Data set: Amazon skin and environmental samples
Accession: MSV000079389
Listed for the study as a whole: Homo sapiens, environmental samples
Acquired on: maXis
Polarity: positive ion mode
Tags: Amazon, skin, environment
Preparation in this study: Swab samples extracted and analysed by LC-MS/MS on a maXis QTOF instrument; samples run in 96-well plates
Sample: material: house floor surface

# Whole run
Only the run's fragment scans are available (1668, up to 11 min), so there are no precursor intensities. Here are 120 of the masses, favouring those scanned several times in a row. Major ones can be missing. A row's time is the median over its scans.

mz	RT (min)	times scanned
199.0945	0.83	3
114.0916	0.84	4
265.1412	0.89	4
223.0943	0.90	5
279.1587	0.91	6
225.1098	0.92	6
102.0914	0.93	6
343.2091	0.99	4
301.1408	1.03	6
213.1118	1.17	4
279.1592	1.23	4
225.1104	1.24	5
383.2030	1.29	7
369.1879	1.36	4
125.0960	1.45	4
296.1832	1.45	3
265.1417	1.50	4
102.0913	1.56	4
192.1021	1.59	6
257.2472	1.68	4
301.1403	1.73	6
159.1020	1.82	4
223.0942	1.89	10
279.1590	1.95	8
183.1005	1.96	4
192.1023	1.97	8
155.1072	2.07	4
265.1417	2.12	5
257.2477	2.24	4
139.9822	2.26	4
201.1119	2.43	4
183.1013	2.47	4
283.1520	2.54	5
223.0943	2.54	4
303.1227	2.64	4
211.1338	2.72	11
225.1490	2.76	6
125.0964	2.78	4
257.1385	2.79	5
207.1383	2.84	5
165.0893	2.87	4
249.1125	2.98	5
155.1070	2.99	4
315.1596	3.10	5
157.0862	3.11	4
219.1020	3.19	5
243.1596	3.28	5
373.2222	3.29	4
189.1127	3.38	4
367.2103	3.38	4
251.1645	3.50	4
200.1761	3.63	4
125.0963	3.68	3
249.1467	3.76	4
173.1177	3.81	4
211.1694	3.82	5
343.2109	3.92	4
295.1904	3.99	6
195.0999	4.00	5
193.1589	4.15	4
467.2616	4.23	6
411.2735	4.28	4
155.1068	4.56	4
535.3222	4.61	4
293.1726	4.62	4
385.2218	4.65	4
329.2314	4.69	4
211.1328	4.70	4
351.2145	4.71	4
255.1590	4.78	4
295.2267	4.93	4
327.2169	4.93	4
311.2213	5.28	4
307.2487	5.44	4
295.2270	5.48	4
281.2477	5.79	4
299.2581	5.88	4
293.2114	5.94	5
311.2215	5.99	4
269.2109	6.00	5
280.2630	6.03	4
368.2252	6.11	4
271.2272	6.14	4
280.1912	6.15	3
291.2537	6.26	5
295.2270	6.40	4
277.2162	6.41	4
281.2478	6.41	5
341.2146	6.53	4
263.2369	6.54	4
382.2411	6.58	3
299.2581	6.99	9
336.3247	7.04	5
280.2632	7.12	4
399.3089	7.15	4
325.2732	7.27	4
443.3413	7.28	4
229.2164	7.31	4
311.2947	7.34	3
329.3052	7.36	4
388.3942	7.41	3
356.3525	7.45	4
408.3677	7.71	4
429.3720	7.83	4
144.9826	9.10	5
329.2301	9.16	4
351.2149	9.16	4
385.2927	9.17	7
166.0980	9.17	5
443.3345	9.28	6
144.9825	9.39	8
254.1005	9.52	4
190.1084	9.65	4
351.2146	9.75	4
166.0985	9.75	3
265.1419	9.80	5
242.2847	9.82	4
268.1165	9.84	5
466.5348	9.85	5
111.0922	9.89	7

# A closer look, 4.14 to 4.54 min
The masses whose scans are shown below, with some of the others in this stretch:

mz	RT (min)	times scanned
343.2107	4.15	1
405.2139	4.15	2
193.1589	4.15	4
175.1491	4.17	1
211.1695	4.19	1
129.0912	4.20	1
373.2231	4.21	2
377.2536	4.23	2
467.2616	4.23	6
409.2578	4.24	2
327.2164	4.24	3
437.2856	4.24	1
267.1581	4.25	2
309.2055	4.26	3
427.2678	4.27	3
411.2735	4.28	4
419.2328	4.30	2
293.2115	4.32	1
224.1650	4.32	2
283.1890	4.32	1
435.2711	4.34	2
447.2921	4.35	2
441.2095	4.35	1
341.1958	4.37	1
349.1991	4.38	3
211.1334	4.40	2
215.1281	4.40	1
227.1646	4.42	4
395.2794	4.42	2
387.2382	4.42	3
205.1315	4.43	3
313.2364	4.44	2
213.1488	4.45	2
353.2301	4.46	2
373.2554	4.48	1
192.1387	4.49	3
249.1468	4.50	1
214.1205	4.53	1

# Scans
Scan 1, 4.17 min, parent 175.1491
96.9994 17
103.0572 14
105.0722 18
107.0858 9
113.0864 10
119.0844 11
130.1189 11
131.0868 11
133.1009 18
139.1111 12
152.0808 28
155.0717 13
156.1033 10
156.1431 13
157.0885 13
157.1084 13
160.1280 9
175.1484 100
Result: Ion formula probably C13H19+. This scan alone may not settle the call. Much of the strong signal is not assigned to this ion.

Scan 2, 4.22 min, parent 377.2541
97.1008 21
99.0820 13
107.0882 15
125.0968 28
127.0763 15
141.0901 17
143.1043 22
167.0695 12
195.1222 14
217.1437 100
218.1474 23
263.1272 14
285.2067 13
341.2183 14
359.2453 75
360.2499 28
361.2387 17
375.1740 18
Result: Ion formula probably C19H37O7+.

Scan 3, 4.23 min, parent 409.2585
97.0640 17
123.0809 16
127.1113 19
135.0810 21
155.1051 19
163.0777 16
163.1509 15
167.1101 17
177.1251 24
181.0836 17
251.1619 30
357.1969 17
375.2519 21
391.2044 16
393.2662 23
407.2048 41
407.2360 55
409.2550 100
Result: Low-mass fragments fit 135.0810 C9H11O+, 123.0809 C8H11O+.

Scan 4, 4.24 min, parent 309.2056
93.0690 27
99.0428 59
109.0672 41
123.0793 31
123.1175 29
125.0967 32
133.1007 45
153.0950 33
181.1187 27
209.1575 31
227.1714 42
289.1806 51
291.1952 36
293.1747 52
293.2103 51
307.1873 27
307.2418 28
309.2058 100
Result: Ion formula probably C18H29O4+.

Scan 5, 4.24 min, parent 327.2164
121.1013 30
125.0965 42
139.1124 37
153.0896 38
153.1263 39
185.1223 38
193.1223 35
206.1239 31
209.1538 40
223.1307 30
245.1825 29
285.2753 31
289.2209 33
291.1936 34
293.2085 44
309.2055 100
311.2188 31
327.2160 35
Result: Ion formula probably C18H31O5+.

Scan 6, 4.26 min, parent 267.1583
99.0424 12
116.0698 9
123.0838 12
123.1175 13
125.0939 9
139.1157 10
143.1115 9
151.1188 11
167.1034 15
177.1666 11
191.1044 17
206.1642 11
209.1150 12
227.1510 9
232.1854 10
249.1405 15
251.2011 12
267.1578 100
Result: Ion formula probably C15H23O4+. This scan alone may not settle the call.

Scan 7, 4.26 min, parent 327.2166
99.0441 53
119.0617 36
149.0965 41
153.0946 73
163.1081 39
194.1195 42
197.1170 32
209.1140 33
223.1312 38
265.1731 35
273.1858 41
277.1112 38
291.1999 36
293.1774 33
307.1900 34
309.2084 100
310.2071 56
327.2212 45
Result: Ion formula probably C18H31O5+.

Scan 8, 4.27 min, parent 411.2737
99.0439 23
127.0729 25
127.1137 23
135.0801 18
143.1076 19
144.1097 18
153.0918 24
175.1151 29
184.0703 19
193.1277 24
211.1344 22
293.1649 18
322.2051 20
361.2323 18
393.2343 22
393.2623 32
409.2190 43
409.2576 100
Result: Ion formula probably C23H39O6+. Much of the strong signal is not assigned to this ion.

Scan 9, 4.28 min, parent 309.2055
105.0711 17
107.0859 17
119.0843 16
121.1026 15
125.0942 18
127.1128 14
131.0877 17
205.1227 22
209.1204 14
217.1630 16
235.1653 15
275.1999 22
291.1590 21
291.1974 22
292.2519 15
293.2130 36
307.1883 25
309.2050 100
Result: Ion formula probably C18H29O4+.

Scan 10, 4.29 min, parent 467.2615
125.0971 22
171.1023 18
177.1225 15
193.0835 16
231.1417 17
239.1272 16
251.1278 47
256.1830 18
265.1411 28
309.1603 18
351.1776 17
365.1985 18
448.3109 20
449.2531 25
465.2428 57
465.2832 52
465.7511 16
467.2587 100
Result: Low-mass fragments fit 171.1023 C9H15O3+, 125.0971 C8H13O+.

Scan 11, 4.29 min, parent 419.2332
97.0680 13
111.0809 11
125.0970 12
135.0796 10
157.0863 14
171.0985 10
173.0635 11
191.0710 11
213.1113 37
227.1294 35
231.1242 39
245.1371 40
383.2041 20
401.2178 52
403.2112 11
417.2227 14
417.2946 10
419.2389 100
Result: Low-mass fragments fit 157.0863 C8H13O3+, 125.0970 C8H13O+, 111.0809 C7H11O+.

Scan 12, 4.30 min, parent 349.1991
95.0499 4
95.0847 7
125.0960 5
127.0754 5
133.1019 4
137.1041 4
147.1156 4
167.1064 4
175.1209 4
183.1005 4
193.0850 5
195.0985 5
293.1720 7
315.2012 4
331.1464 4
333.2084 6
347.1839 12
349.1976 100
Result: Ion formula probably C18H30NaO5+. This scan alone may not settle the call.

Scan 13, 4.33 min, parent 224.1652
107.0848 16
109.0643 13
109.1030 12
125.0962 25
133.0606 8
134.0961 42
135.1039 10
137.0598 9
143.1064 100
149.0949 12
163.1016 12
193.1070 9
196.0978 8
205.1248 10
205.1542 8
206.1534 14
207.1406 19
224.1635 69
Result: Ion formula probably C13H22NO2+.
Assigned peaks: 107.0848 C8H11+; 109.0643 C7H9O+; 125.0962 C8H13O+ (loss of C5H9NO); 134.0961 C9H12N+ (loss of C4H10O2); 137.0598 C8H9O2+ (loss of C5H13N); 143.1064 C8H15O2+ (loss of C5H7N); 206.1534 C13H20NO+ (loss of H2O); 224.1635 C13H22NO2+ (precursor)

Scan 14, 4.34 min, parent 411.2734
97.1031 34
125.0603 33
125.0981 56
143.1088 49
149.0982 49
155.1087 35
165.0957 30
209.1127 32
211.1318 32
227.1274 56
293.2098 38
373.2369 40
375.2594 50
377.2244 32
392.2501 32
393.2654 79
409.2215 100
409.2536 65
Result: Ion formula probably C23H39O6+. This scan alone may not settle the call. Much of the strong signal is not assigned to this ion.

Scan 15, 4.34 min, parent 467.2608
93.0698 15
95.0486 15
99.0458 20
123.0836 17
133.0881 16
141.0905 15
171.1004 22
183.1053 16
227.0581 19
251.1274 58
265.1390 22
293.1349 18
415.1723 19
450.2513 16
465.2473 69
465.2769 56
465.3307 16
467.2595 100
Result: Low-mass fragments fit 93.0698 C7H9+.

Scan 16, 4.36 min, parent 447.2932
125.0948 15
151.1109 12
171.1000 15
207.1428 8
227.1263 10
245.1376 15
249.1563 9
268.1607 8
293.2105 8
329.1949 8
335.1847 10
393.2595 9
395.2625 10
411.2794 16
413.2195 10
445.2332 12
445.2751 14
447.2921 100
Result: Ion formula probably C21H44NaO8+. This ion alone may not settle the call.

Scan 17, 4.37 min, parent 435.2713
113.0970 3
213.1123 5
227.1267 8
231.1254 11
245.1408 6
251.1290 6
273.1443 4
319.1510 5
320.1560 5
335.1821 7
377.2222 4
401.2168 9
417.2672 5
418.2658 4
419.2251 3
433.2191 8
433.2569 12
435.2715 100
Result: Low-mass fragments fit 113.0970 C7H13O+.

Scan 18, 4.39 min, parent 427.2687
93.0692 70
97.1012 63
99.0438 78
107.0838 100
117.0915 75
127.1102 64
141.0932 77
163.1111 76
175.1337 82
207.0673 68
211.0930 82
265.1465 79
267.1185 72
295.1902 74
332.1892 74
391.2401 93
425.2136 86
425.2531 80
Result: Ion formula probably C23H39O7+.

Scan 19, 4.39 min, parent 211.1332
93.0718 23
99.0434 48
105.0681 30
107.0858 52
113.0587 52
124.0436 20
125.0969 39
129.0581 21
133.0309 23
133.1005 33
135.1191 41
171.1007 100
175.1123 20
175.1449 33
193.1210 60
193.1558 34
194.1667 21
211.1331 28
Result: Composition C12H19O3+; not identified further.

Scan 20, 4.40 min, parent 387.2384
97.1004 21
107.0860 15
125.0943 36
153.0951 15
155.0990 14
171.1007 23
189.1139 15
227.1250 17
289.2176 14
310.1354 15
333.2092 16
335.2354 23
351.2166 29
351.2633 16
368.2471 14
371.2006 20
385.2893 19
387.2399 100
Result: Ion formula probably C20H35O7+.

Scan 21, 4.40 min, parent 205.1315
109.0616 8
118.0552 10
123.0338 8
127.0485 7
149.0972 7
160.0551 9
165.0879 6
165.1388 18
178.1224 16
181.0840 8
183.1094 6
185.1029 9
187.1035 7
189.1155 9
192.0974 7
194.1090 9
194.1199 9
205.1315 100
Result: Composition C10H18N2NaO+; not identified further. This ion alone may not settle the call.

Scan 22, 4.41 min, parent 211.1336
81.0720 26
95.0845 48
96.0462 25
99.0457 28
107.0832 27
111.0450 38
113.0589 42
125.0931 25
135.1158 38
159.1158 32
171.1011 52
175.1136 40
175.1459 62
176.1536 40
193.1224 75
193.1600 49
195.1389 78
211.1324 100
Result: Composition C12H19O3+; not identified further.

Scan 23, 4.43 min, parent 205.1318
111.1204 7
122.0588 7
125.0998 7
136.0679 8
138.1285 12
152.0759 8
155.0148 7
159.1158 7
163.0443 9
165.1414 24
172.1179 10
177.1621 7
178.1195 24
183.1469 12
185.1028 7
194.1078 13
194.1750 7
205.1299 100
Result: Ion formula probably C10H18N2NaO+. This ion alone may not settle the call.

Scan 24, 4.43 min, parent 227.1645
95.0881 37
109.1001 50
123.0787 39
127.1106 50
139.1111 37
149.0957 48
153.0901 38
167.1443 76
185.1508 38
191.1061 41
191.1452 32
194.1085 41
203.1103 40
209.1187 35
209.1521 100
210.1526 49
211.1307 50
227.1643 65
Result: Composition C13H23O3+; not identified further. This scan alone may not settle the call.

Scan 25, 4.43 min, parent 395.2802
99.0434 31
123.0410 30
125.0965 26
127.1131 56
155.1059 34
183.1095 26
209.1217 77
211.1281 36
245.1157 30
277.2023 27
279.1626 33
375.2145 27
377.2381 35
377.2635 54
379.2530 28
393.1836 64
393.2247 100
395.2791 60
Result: Ion formula probably C23H39O5+. Much of the strong signal is not assigned to this ion.

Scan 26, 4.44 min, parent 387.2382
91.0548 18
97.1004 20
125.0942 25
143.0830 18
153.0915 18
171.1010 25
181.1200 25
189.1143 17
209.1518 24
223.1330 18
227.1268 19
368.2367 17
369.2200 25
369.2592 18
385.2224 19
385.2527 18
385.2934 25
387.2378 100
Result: Ion formula probably C20H35O7+. This scan alone may not settle the call. Much of the strong signal is not assigned to this ion.

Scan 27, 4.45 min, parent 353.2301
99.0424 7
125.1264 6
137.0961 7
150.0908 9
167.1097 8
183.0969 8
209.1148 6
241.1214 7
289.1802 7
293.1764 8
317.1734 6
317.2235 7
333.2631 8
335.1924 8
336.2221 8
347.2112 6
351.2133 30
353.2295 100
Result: Ion formula probably C18H34NaO5+. This ion alone may not settle the call.

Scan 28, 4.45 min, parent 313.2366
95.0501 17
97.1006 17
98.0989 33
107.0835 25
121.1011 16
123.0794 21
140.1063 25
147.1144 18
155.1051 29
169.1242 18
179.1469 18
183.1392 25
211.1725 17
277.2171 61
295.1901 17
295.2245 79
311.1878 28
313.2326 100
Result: Losses from the precursor: H2O to 295.2245. Low-mass fragments fit 121.1011 C9H13+, 97.1006 C7H13+, 95.0501 C6H7O+.

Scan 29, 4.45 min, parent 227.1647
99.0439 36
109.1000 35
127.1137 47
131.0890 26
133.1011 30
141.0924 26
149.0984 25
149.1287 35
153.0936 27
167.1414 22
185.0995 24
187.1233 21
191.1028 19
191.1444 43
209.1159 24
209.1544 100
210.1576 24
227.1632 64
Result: Composition C13H23O3+; not identified further. Much of the strong signal is not assigned to this ion.

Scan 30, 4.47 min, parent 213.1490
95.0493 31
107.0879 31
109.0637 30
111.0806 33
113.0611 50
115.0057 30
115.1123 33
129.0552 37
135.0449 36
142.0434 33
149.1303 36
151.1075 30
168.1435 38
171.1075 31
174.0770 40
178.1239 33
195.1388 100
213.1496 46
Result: Composition C12H21O3+; not identified further. Much of the strong signal is not assigned to this ion.

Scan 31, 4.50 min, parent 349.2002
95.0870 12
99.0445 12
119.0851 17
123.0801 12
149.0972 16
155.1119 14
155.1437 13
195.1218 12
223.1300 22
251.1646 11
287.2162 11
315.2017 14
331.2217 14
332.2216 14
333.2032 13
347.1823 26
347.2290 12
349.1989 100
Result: Ion formula probably C20H29O5+.

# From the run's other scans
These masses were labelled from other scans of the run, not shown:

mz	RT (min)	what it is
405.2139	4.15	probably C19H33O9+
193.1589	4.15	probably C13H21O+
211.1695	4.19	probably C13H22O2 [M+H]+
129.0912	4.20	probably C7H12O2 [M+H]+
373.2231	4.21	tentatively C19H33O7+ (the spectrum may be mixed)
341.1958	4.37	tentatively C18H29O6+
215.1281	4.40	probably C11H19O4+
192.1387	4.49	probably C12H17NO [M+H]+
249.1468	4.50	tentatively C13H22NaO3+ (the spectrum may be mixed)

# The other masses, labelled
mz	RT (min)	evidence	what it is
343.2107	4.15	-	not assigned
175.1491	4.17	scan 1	tentatively C13H19+ (the spectrum may be mixed)
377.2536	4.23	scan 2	tentatively C19H37O7+
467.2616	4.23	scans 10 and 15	not assigned
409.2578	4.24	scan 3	not assigned
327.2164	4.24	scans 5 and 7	tentatively C18H31O5+
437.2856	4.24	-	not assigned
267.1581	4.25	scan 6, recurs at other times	tentatively C15H23O4+ (perhaps background, or a peak's tail)
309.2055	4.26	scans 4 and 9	tentatively C18H29O4+
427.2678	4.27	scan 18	tentatively C23H39O7+
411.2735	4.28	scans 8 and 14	tentatively C23H39O6+ (the spectrum may be mixed)
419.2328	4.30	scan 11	not assigned
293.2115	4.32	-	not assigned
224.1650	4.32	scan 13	tentatively C13H22NO2+
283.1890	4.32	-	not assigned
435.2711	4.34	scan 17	not assigned
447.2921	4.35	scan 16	tentatively C21H44NaO8+
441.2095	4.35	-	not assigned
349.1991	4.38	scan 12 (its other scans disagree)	tentatively C18H30NaO5+
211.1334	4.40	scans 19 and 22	probably C12H19O3+
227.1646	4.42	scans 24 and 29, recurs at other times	probably C13H23O3+ (perhaps background, or a peak's tail)
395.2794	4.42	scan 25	tentatively C23H39O5+ (the spectrum may be mixed)
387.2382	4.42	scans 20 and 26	tentatively C20H35O7+
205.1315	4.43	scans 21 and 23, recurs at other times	probably C10H18N2NaO+ (perhaps background, or a peak's tail)
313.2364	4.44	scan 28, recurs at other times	not assigned (perhaps background, or a peak's tail)
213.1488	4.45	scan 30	probably C12H21O3+ (the spectrum may be mixed)
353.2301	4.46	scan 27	tentatively C18H34NaO5+
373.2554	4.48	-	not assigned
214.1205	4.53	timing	probably [M+Na]+ of the molecule that gives 192.1387 (C12H17NO)

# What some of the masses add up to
- At 4.49 min, 2 masses probably come from one molecule, C12H17NO: 192.1387 [M+H]+ and 214.1205 [M+Na]+.